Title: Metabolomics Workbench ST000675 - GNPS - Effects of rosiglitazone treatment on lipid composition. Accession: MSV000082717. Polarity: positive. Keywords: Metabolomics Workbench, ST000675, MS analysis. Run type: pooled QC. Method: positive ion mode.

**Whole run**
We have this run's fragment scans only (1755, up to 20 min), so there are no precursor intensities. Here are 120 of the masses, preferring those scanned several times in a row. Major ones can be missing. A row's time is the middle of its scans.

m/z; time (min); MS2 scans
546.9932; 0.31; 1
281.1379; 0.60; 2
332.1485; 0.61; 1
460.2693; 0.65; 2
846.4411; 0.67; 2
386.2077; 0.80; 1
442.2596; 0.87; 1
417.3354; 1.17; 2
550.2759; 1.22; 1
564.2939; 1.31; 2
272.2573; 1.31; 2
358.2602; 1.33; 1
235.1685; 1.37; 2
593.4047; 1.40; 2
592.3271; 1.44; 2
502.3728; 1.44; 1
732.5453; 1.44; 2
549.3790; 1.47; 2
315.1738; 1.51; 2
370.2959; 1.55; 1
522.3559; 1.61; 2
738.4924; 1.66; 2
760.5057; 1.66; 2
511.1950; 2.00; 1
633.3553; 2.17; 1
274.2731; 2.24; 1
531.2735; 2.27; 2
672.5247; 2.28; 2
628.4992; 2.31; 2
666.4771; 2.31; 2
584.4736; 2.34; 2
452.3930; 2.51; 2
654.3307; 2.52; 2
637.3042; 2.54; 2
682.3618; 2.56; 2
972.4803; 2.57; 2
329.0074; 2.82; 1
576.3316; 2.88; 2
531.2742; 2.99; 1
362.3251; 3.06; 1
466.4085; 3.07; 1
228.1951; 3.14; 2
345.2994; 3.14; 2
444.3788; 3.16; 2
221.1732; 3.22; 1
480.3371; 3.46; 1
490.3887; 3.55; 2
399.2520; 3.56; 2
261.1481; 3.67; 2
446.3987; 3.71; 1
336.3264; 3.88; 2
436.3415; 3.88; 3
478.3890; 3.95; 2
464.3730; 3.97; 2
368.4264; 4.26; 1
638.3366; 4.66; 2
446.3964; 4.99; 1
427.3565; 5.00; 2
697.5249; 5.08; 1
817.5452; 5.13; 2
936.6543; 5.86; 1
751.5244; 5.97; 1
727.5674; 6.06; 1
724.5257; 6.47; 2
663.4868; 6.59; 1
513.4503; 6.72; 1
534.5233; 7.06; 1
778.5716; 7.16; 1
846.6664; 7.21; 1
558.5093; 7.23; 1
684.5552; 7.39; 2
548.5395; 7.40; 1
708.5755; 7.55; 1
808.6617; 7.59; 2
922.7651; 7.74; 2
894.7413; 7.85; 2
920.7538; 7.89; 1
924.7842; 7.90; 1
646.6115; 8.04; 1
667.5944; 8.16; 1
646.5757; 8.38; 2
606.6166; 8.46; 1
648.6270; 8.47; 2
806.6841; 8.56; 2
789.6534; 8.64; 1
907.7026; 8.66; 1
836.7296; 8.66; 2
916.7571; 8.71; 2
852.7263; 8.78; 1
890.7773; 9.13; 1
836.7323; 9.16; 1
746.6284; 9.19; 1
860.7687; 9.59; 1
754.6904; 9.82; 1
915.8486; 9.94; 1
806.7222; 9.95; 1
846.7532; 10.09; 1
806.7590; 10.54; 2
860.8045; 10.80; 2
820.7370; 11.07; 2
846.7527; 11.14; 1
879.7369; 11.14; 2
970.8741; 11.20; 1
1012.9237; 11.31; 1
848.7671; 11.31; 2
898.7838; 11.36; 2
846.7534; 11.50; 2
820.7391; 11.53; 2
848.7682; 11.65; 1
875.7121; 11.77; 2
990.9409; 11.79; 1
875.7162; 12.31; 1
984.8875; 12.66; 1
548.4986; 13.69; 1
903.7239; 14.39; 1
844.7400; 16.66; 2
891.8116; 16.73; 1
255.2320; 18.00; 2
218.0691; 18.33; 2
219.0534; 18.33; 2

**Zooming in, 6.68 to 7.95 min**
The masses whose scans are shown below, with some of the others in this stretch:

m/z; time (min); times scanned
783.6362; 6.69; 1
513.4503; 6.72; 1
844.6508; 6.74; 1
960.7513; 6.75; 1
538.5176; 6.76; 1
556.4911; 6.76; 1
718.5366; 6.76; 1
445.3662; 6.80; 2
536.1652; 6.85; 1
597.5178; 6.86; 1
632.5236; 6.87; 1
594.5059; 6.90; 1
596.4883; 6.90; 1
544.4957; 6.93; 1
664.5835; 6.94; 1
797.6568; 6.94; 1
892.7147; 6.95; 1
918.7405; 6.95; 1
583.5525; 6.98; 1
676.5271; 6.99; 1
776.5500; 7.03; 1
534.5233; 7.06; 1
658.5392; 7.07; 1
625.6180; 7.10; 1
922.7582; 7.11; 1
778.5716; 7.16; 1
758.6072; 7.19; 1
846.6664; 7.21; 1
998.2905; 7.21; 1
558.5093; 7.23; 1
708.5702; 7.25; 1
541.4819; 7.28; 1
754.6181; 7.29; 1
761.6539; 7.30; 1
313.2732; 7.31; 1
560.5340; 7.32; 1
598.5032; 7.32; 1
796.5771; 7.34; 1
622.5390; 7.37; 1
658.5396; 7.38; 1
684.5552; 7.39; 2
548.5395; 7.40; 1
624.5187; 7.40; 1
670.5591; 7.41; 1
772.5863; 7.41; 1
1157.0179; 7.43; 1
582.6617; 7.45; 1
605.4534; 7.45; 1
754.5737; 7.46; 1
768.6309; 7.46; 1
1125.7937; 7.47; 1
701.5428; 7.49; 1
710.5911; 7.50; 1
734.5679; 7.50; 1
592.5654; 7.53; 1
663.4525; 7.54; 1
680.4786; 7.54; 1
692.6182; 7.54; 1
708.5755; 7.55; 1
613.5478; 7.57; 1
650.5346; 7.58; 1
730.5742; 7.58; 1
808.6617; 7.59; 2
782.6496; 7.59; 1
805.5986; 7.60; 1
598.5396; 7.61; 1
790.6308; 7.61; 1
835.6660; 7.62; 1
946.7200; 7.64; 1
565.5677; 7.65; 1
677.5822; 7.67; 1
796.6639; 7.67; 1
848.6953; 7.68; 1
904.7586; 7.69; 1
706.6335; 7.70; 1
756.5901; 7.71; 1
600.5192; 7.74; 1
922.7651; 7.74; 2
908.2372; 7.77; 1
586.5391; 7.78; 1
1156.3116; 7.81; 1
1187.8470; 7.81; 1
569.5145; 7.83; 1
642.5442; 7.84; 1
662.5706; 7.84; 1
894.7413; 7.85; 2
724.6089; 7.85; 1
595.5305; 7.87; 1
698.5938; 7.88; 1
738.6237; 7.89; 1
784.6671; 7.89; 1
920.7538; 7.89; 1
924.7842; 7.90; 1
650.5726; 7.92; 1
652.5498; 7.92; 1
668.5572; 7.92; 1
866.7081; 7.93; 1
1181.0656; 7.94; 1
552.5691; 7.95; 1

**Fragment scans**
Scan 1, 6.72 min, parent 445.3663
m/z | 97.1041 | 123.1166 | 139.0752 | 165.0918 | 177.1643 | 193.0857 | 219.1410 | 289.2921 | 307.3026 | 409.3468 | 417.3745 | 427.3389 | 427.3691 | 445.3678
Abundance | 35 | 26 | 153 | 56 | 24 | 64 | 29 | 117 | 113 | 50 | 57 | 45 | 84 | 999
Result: Ion formula probably C29H49O3+.

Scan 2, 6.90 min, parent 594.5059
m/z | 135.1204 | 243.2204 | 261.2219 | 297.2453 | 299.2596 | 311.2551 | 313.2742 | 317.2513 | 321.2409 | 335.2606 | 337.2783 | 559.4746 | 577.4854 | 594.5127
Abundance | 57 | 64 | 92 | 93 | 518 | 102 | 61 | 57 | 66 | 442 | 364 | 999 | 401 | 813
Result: diacylglycerol; DG 15:0_18:3; C36H64O5; [M+NH4]+.
Fragment ions: m/z 594.5127 C36H68NO5+ (precursor); m/z 577.4854 C36H65O5+ loss of NH3; m/z 559.4746 C36H63O4+ loss of H2O + NH3; m/z 335.2606 C21H35O3+; m/z 313.2742 C19H37O3+; m/z 299.2596 C18H35O3+; m/z 261.2219 C18H29O+

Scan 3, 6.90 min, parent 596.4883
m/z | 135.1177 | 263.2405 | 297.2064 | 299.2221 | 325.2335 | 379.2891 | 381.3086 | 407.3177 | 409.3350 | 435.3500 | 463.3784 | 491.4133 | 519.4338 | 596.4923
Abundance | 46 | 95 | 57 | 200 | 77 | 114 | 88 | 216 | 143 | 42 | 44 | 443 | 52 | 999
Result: The ion is C35H66NO6+. (p = 0.96).
Fragment ions: m/z 596.4923 C35H66NO6+ (precursor); m/z 463.3784 C29H51O4+; m/z 435.3500 C27H47O4+; m/z 407.3177 C25H43O4+; m/z 299.2221 C17H31O4+; m/z 297.2064 C17H29O4+; m/z 135.1177 C10H15+

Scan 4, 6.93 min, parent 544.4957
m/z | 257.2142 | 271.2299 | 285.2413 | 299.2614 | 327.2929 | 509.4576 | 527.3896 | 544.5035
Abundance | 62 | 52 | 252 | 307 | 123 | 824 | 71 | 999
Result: Formula only (level 4): ion C32H66NO5+; adduct uncertain.
Fragment ions: m/z 509.4576 C32H61O4+ loss of H2O + NH3; m/z 299.2614 C21H33N+•; m/z 285.2413 C17H33O3+

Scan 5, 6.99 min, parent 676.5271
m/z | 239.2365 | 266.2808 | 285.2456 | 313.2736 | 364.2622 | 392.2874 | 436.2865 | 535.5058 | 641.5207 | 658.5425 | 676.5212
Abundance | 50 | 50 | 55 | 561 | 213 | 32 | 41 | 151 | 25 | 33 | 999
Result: Tentative: PE O-32:1 (C37H74NO7P, [M+H]+). Sum composition; the individual chains are not resolved.
Fragment ions: m/z 676.5212 C37H75NO7P+ (precursor); m/z 313.2736 C19H37O3+; m/z 239.2365 C16H31O+

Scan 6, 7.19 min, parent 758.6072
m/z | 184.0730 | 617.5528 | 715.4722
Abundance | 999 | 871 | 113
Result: Ion formula probably C43H85NO7P+. (p = 0.87).
Fragment ions: m/z 617.5528 C40H73O4+; m/z 184.0730 C5H15NO4P+

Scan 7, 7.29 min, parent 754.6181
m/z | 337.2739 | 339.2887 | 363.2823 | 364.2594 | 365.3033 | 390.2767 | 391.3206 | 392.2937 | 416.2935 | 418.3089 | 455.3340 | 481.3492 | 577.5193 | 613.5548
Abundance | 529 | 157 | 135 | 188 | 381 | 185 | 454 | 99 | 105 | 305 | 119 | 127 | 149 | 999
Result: Ion formula probably C44H84NO8+. (p = 0.59).
Fragment ions: m/z 613.5548 C41H73O3+; m/z 577.5193 C37H69O4+; m/z 391.3206 C25H43O3+; m/z 390.2767 C24H38O4+•; m/z 364.2594 C22H36O4+•; m/z 339.2887 C21H39O3+; m/z 337.2739 C21H37O3+

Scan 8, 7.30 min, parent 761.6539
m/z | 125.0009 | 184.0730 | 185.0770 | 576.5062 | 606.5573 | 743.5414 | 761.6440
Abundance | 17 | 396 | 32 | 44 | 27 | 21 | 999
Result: sphingomyelin; SM 38:0;O2; C43H89N2O6P; [M+H]+.
Fragment ions: m/z 606.5573 C35H77NO4P+; m/z 184.0730 C5H15NO4P+; m/z 125.0009 C2H6O4P+

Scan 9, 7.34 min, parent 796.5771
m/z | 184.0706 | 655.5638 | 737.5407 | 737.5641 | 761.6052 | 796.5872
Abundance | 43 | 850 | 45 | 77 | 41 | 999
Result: The ion is C45H83NO8P+. (p = 1.00). Likely class: Glycerophospholipids.
Fragment ions: m/z 796.5872 C45H83NO8P+ (precursor); m/z 655.5638 C43H75O4+

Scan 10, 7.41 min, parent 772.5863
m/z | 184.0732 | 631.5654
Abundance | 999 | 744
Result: Ion formula probably C43H83NO8P+. (p = 0.82).
Fragment ions: m/z 631.5654 C41H75O4+; m/z 184.0732 C5H15NO4P+

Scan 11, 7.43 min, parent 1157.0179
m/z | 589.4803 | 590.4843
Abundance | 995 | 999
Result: Ion formula probably C76H134NO6+. Some main peaks are unassigned, so the spectrum may be mixed.

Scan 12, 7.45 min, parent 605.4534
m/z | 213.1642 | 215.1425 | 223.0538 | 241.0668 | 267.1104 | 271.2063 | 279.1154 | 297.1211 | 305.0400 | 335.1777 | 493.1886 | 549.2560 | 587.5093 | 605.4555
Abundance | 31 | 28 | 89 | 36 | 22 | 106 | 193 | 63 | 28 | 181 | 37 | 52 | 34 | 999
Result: Ion formula probably C35H66KO5+. Another ion of the same compound would help confirm this.

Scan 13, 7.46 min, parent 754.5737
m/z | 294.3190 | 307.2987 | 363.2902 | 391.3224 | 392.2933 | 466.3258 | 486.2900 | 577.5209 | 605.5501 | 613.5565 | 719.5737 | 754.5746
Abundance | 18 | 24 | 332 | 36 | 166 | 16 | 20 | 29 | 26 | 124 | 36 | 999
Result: Tentatively the lipid PE O-38:4 (C43H80NO7P, [M+H]+). (p = 0.59).
Fragment ions: m/z 754.5746 C43H81NO7P+ (precursor); m/z 613.5565 C41H73O3+; m/z 605.5501 C39H73O4+; m/z 577.5209 C37H69O4+; m/z 391.3224 C25H43O3+; m/z 363.2902 C23H39O3+; m/z 307.2987 C21H39O+

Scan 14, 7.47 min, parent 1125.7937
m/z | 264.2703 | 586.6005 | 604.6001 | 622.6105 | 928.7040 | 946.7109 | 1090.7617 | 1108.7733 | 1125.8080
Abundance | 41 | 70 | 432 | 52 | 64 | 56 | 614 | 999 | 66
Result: Ion C58H113N2O18+, likely [M+NH4]+ of C58H109NO18; structure open. (p = 0.95). Likely class: Sphingolipids.
Candidates for C58H109NO18 [M+NH4]+, with the chance of each: CCCCCCCCCCCCCC=CC(O)C(COC1OC(CO)C(OC2OC(CO)C(OC3OC(CO)C(O)C(O)C3O)C(O)C2O)C(O)C1O)NC(=O)CCCCCCCCCCCCCCCCCCCCC, p=7%; iGb3Cer d18:0/22:1, CCCCCCCCC=CCCCCCCCCCCCC(=O)NC(COC1OC(CO)C(OC2OC(CO)C(O)C(OC3OC(CO)C(O)C(O)C3O)C2O)C(O)C1O)C(O)CCCCCCCCCCCCCCC, p=6%; CCCCCCCCCCCCCC=CC(O)C(COC1OC(COC2OC(CO)C(OC3OC(CO)C(O)C(O)C3O)C(O)C2O)C(O)C(O)C1O)NC(=O)CCCCCCCCCCCCCCCCCCCCC, p=3%; not listed, p=84%
Fragment ions: m/z 1125.8080 C58H113N2O18+ (precursor); m/z 1108.7733 C58H110NO18+ loss of NH3; m/z 1090.7617 C58H108NO17+ loss of H2O + NH3; m/z 946.7109 C48H100NO16+; m/z 264.2703 C18H34N+

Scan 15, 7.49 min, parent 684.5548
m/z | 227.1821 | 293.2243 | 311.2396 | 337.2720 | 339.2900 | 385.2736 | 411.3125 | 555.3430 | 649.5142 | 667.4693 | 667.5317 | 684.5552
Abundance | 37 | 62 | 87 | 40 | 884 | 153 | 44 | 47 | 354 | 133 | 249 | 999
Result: Ion C43H74NO5+, likely [M+NH4]+ of C43H70O5; structure open. (p = 0.96).
Fragment ions: m/z 684.5552 C43H74NO5+ (precursor); m/z 667.5317 C43H71O5+ loss of NH3; m/z 411.3125 C24H43O5+; m/z 385.2736 C25H37O3+; m/z 339.2900 C21H39O3+; m/z 311.2396 C22H31O+

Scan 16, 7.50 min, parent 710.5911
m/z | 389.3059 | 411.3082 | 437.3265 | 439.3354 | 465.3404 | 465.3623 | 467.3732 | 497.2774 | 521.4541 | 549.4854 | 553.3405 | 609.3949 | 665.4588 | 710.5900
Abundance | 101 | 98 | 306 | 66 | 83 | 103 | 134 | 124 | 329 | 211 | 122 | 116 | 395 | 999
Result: Ion formula probably C42H80NO7+. This scan alone may not settle the call.

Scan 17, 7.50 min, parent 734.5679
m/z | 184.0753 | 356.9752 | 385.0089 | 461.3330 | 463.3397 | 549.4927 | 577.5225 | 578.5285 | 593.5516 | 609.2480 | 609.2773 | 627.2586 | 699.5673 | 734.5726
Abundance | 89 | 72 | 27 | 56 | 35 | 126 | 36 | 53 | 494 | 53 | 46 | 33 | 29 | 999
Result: The ion is C40H81NO8P+. (p = 0.91).
Fragment ions: m/z 734.5726 C40H81NO8P+ (precursor); m/z 593.5516 C38H73O4+; m/z 578.5285 C33H73NO4P+; m/z 577.5225 C37H69O4+; m/z 184.0753 C12H10NO+

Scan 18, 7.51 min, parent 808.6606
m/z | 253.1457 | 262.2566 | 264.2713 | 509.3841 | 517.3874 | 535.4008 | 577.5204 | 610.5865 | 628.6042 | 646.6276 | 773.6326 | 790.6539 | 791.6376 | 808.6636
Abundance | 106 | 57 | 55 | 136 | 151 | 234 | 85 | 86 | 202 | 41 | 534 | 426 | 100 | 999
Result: Ion formula probably C48H90NO8+. This scan alone may not settle the call. (p = 0.72).
Fragment ions: m/z 808.6636 C48H90NO8+ (precursor); m/z 791.6376 C48H87O8+ loss of NH3; m/z 790.6539 C48H88NO7+ loss of H2O; m/z 773.6326 C48H85O7+ loss of H2O + NH3; m/z 628.6042 C42H78NO2+; m/z 577.5204 C37H69O4+; m/z 535.4008 C32H55O6+; m/z 509.3841 C30H53O6+; m/z 253.1457 C14H21O4+

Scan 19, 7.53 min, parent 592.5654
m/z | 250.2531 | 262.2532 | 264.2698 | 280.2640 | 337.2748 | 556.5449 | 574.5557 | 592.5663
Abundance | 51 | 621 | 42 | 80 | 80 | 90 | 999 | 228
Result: Tentatively the lipid Cer 38:2;O2 (C38H73NO3, [M+H]+). (p = 0.59).
Fragment ions: m/z 592.5663 C38H74NO3+ (precursor); m/z 574.5557 C38H72NO2+ loss of H2O; m/z 556.5449 C38H70NO+ loss of 2 H2O; m/z 337.2748 C21H37O3+; m/z 280.2640 C18H34NO+; m/z 264.2698 C18H34N+; m/z 262.2532 C18H32N+; m/z 250.2531 C17H32N+

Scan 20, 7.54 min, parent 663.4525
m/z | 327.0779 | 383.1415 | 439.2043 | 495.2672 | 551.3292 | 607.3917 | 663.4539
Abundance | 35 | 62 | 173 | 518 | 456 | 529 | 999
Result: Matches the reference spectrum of Tris(2,4-di-tert-butylphenyl)phosphate. Formula C42H63O4P, ion [M+H]+, structure CC(C)(C)c1ccc(OP(=O)(Oc2ccc(C(C)(C)C)cc2C(C)(C)C)Oc2ccc(C(C)(C)C)cc2C(C)(C)C)c(C(C)(C)C)c1.
Fragment ions: m/z 663.4539 C42H64O4P+ (precursor); m/z 607.3917 C38H56O4P+ loss of C4H8; m/z 551.3292 C34H48O4P+; m/z 495.2672 C30H40O4P+; m/z 439.2043 C26H32O4P+; m/z 383.1415 C22H24O4P+

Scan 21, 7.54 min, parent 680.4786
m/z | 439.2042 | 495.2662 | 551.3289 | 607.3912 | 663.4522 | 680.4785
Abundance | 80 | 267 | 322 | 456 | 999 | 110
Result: Comes out with scan 20, and together they fit one molecule, C42H63O4P, as [M+H]+ there and [M+NH4]+ here. [M+NH4]+ of C42H63O4P, probably Tris(2,4-di-tert-butylphenyl)phosphate, CC(C)(C)c1ccc(OP(=O)(Oc2ccc(C(C)(C)C)cc2C(C)(C)C)Oc2ccc(C(C)(C)C)cc2C(C)(C)C)c(C(C)(C)C)c1. (p = 0.73). Likely class: Organic phosphoric acids and derivatives.
Candidates for C42H63O4P [M+NH4]+, with the chance of each: Tris(2,4-di-tert-butylphenyl)phosphate, CC(C)(C)c1ccc(OP(=O)(Oc2ccc(C(C)(C)C)cc2C(C)(C)C)Oc2ccc(C(C)(C)C)cc2C(C)(C)C)c(C(C)(C)C)c1, p=73%; tris(3,5-ditert-butylphenyl) phosphate, CC(C)(C)c1cc(OP(=O)(Oc2cc(C(C)(C)C)cc(C(C)(C)C)c2)Oc2cc(C(C)(C)C)cc(C(C)(C)C)c2)cc(C(C)(C)C)c1, p=4%; not listed, p=23%
Fragment ions: m/z 680.4785 C42H67NO4P+ (precursor); m/z 663.4522 C42H64O4P+ loss of NH3; m/z 607.3912 C38H56O4P+ loss of C4H11N; m/z 551.3289 C34H48O4P+; m/z 495.2662 C30H40O4P+; m/z 439.2042 C26H32O4P+

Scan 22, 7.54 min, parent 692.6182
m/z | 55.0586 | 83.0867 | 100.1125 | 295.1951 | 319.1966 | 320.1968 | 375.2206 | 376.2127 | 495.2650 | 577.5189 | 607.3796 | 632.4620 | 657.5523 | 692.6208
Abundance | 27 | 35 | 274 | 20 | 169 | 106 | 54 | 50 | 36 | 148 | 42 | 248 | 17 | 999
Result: Small ions: 100.1125 C6H14N+, 83.0867 C6H11+. No confident formula. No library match.

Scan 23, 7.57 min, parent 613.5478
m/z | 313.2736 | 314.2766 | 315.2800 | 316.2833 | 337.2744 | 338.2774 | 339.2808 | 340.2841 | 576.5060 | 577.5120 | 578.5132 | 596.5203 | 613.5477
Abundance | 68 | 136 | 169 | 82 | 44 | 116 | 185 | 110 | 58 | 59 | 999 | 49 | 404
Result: Ion formula probably C36H73N2O5+. Another ion of the same compound would help confirm this. (p = 0.68).
Fragment ions: m/z 613.5477 C36H73N2O5+ (precursor); m/z 578.5132 C36H68NO4+ loss of H2O + NH3; m/z 340.2841 C20H38NO3+; m/z 337.2744 C21H37O3+; m/z 315.2800 C21H35N2+; m/z 313.2736 C19H37O3+

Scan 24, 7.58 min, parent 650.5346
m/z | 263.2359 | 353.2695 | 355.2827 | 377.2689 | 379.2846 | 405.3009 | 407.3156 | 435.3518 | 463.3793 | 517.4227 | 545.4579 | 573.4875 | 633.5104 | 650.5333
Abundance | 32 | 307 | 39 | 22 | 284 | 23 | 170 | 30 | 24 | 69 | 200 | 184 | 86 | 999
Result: Ion C39H72NO6+, likely [M+NH4]+ of C39H68O6; structure open. (p = 0.94). Likely class: Glycerolipids.
Fragment ions: m/z 650.5333 C39H72NO6+ (precursor); m/z 633.5104 C39H69O6+ loss of NH3; m/z 573.4875 C37H65O4+ loss of C2H7NO2; m/z 545.4579 C35H61O4+; m/z 463.3793 C29H51O4+; m/z 407.3156 C25H43O4+; m/z 405.3009 C25H41O4+; m/z 379.2846 C23H39O4+; m/z 377.2689 C23H37O4+; m/z 353.2695 C21H37O4+; m/z 263.2359 C18H31O+

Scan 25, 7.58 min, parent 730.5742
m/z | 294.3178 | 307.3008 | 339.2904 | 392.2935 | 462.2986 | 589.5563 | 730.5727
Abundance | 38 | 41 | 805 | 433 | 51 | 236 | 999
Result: Tentatively the lipid PE O-36:2 (C41H80NO7P, [M+H]+). (p = 0.55).
Fragment ions: m/z 730.5727 C41H81NO7P+ (precursor); m/z 589.5563 C39H73O3+; m/z 462.2986 C23H45NO6P+; m/z 339.2904 C21H39O3+; m/z 307.3008 C21H39O+; m/z 294.3178 C20H40N+

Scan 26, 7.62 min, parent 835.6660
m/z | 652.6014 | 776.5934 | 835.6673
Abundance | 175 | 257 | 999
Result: Ion C47H93N2NaO6P+, likely [M+Na]+ of C47H93N2O6P; structure open. (p = 0.75).
Fragment ions: m/z 835.6673 C47H93N2NaO6P+ (precursor); m/z 776.5934 C44H84NNaO6P+ loss of C3H9N

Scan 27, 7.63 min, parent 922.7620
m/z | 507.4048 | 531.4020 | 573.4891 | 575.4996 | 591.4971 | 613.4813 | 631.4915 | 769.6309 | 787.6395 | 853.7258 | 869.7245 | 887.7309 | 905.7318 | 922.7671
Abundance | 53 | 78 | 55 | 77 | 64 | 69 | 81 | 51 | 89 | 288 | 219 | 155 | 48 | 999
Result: Ion formula probably C55H104NO9+.

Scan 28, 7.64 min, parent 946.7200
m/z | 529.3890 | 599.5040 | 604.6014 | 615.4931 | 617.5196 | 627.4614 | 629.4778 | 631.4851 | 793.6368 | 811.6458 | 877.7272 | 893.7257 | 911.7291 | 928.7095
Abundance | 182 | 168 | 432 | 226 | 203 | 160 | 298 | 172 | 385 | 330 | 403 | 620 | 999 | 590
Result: The ion is C52H100NO13+. This scan alone may not settle the call.

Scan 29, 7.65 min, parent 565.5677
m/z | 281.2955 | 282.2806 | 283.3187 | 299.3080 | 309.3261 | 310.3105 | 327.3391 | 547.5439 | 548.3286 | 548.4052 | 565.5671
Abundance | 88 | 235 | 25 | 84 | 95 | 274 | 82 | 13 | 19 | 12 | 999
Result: [M+H]+ of C36H72N2O2; probably N-[2-(hexadecanoylamino)ethyl]octadecanamide, CCCCCCCCCCCCCCCCCC(=O)NCCNC(=O)CCCCCCCCCCCCCCC or a near isomer. (p = 0.73). Likely class: Fatty Acyls.
Fragment ions: m/z 565.5671 C36H73N2O2+ (precursor); m/z 327.3391 C20H43N2O+; m/z 310.3105 C20H40NO+; m/z 309.3261 C20H41N2+; m/z 299.3080 C18H39N2O+; m/z 282.2806 C18H36NO+; m/z 281.2955 C18H37N2+

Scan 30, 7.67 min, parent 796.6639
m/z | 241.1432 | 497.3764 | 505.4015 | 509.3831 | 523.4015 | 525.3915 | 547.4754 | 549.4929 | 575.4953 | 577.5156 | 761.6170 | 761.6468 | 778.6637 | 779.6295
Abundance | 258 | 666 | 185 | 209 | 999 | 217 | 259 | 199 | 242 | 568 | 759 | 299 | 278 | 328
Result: Tentatively the lipid HexCer 41:2;O2 (C47H89NO8, [M+H]+).

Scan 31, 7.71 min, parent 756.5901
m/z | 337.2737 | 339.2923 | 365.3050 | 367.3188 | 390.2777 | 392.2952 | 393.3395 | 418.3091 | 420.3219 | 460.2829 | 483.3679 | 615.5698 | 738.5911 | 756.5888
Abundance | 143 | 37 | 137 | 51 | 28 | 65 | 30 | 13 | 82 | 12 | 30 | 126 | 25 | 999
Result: Ion C43H83NO7P+, likely [M+H]+ of C43H82NO7P; structure open. (p = 0.97). Likely class: Glycerophospholipids.
Fragment ions: m/z 756.5888 C43H83NO7P+ (precursor); m/z 615.5698 C41H75O3+; m/z 460.2829 C23H43NO6P+; m/z 420.3219 C26H44O4+•; m/z 418.3091 C22H45NO4P+; m/z 365.3050 C23H41O3+; m/z 337.2737 C21H37O3+

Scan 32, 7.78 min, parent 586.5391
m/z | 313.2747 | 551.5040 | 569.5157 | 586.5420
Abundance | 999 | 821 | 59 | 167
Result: diacylglycerol; DG 16:0_16:0; C35H68O5; [M+NH4]+. Branching and the place of the chain on the backbone are not determined.
Fragment ions: m/z 586.5420 C35H72NO5+ (precursor); m/z 569.5157 C35H69O5+ loss of NH3; m/z 551.5040 C35H67O4+ loss of H2O + NH3; m/z 313.2747 C19H37O3+

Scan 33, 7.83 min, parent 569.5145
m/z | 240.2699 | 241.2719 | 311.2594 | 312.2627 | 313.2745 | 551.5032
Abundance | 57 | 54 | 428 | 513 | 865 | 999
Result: Elutes with scan 32, and together they fit one molecule, C35H68O5, as [M+NH4]+ there and [M+H]+ here. So this ion is probably C35H69O5+.
Fragment ions: m/z 551.5032 C35H67O4+ loss of H2O; m/z 313.2745 C19H37O3+; m/z 311.2594 C19H35O3+

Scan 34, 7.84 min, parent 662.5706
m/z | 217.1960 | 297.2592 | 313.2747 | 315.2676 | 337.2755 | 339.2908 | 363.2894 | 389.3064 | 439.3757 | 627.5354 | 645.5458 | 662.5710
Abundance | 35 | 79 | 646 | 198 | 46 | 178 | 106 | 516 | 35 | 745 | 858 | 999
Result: DG 16:0_22:4, C41H72O5, [M+NH4]+; diacylglycerol by its class-specific fragments.
Fragment ions: m/z 662.5710 C41H76NO5+ (precursor); m/z 645.5458 C41H73O5+ loss of NH3; m/z 627.5354 C41H71O4+ loss of H2O + NH3; m/z 389.3064 C25H41O3+; m/z 363.2894 C23H39O3+; m/z 339.2908 C21H39O3+; m/z 337.2755 C21H37O3+; m/z 315.2676 C22H35O+; m/z 313.2747 C19H37O3+; m/z 297.2592 C22H33+; m/z 217.1960 C16H25+

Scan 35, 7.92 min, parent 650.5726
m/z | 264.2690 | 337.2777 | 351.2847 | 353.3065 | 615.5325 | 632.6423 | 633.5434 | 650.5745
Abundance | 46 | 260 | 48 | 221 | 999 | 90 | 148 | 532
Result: The ion is C40H76NO5+. (p = 1.00).
Fragment ions: m/z 650.5745 C40H76NO5+ (precursor); m/z 633.5434 C40H73O5+ loss of NH3; m/z 615.5325 C40H71O4+ loss of H2O + NH3; m/z 353.3065 C22H41O3+; m/z 337.2777 C24H35N+•; m/z 264.2690 C18H34N+

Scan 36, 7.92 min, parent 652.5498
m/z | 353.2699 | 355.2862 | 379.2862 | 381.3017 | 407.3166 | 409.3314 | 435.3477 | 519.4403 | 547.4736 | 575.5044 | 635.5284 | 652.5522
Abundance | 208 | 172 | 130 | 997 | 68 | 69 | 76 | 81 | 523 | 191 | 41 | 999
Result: Ion formula probably C39H74NO6+.
Fragment ions: m/z 652.5522 C39H74NO6+ (precursor); m/z 635.5284 C39H71O6+ loss of NH3; m/z 575.5044 C37H67O4+ loss of C2H7NO2; m/z 547.4736 C35H63O4+; m/z 519.4403 C33H59O4+; m/z 435.3477 C27H47O4+; m/z 409.3314 C25H45O4+; m/z 407.3166 C25H43O4+; m/z 381.3017 C23H41O4+; m/z 379.2862 C23H39O4+; m/z 355.2862 C21H39O4+; m/z 353.2699 C21H37O4+

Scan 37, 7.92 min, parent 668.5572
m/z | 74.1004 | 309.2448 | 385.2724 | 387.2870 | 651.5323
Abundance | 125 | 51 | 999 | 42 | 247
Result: Ion C43H74NO4+, likely [M+NH4]+ of C43H70O4; structure open. (p = 0.84).
Fragment ions: m/z 651.5323 C43H71O4+ loss of NH3; m/z 385.2724 C25H37O3+; m/z 309.2448 C19H33O3+

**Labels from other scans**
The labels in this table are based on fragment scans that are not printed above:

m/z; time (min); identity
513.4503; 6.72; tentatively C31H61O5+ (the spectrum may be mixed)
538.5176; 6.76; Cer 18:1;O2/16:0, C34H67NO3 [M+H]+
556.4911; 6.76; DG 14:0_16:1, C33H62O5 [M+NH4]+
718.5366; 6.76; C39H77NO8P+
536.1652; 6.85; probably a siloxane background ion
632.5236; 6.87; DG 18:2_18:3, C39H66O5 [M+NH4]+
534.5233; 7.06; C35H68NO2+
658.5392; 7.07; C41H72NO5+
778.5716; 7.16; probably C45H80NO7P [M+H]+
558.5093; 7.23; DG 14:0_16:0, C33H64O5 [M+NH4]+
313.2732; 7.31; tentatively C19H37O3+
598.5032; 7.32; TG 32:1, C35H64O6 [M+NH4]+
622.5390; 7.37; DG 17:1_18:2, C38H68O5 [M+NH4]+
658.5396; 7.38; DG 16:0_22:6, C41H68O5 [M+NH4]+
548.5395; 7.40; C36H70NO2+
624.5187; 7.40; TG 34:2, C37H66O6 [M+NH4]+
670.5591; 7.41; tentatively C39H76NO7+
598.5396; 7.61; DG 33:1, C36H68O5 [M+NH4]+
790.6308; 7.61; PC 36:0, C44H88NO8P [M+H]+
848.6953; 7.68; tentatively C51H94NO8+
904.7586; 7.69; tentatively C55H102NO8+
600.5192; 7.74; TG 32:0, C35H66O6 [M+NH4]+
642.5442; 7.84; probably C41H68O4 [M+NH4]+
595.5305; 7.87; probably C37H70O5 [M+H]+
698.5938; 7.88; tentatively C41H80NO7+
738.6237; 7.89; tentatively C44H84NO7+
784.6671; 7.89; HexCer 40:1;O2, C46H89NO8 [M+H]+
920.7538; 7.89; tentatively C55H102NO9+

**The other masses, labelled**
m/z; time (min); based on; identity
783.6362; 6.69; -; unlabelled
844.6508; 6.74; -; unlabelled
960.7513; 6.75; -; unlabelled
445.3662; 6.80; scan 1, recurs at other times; tentatively C29H49O3+ (perhaps background, or a peak's tail)
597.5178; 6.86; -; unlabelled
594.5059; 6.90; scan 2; DG 15:0_18:3, C36H64O5 [M+NH4]+
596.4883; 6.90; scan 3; C35H66NO6+
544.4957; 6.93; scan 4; C32H66NO5+
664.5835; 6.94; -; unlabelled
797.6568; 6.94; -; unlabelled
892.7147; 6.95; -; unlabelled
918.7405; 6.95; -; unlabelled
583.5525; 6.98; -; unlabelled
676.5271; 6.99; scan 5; tentatively PE O-32:1 or an isomer, C37H74NO7P [M+H]+
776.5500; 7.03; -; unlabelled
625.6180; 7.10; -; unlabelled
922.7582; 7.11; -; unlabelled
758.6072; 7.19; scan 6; tentatively C43H85NO7P+
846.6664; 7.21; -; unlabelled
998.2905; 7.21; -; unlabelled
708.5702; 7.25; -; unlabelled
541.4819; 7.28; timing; probably [M+H]+ of the molecule that gives 558.5093 (DG 14:0_16:0)
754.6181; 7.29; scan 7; tentatively C44H84NO8+
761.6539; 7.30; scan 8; SM 38:0;O2, C43H89N2O6P [M+H]+
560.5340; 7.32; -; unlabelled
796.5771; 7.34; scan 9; C45H83NO8P+
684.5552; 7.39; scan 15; probably C43H70O5 [M+NH4]+
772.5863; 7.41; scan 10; tentatively C43H83NO8P+
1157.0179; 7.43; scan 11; tentatively C76H134NO6+ (the spectrum may be mixed)
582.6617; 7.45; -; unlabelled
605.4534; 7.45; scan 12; tentatively C35H66KO5+
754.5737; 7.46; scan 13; tentatively PE O-38:4, C43H80NO7P [M+H]+
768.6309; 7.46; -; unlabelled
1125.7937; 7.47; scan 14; probably C58H109NO18 [M+NH4]+
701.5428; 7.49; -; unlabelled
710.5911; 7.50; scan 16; tentatively C42H80NO7+
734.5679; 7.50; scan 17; C40H81NO8P+
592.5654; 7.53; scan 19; tentatively Cer 38:2;O2, C38H73NO3 [M+H]+
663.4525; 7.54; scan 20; putatively Tris(2,4-di-tert-butylphenyl)phosphate, C42H63O4P [M+H]+, usually a lab contaminant
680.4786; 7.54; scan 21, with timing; probably [M+NH4]+ of the molecule that gives 663.4525 (putatively Tris(2,4-di-tert-butylphenyl)phosphate), usually a lab contaminant
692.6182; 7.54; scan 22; unlabelled
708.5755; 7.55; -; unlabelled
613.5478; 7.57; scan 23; tentatively C36H73N2O5+
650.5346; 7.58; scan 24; probably C39H68O6 [M+NH4]+
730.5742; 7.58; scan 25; tentatively PE O-36:2, C41H80NO7P [M+H]+
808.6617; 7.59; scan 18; tentatively C48H90NO8+
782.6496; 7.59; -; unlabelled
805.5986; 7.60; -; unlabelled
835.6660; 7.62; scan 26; probably C47H93N2O6P [M+Na]+
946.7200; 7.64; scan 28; probably C52H100NO13+
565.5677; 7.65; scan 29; likely N-[2-(hexadecanoylamino)ethyl]octadecanamide or an isomer, C36H72N2O2 [M+H]+, usually a lab contaminant
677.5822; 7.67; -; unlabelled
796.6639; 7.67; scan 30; tentatively HexCer 41:2;O2, C47H89NO8 [M+H]+
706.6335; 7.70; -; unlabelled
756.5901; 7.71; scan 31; probably C43H82NO7P [M+H]+
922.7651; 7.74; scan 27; tentatively C55H104NO9+
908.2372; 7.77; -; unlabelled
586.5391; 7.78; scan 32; DG 16:0_16:0, C35H68O5 [M+NH4]+
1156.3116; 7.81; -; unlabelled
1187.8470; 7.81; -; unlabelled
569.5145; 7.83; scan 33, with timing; probably [M+H]+ of the molecule that gives 586.5391 (DG 16:0_16:0)
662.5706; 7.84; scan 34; DG 16:0_22:4, C41H72O5 [M+NH4]+
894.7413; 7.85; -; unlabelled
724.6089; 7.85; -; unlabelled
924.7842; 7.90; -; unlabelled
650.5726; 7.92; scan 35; C40H76NO5+
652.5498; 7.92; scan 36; tentatively C39H74NO6+
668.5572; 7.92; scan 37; probably C43H70O4 [M+NH4]+
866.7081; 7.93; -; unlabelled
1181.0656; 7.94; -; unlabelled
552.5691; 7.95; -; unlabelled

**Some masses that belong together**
- At 7.23 min, 2 masses probably come from one molecule, DG 14:0_16:0 (C33H64O5): 558.5093 [M+NH4]+ and 541.4819 [M+H]+.
- At 7.54 min, 2 masses probably come from one molecule, putatively Tris(2,4-di-tert-butylphenyl)phosphate (C42H63O4P), usually a lab contaminant: 663.4525 [M+H]+ and 680.4786 [M+NH4]+.
- At 7.78 min, 2 masses probably come from one molecule, DG 16:0_16:0 (C35H68O5): 586.5391 [M+NH4]+ and 569.5145 [M+H]+.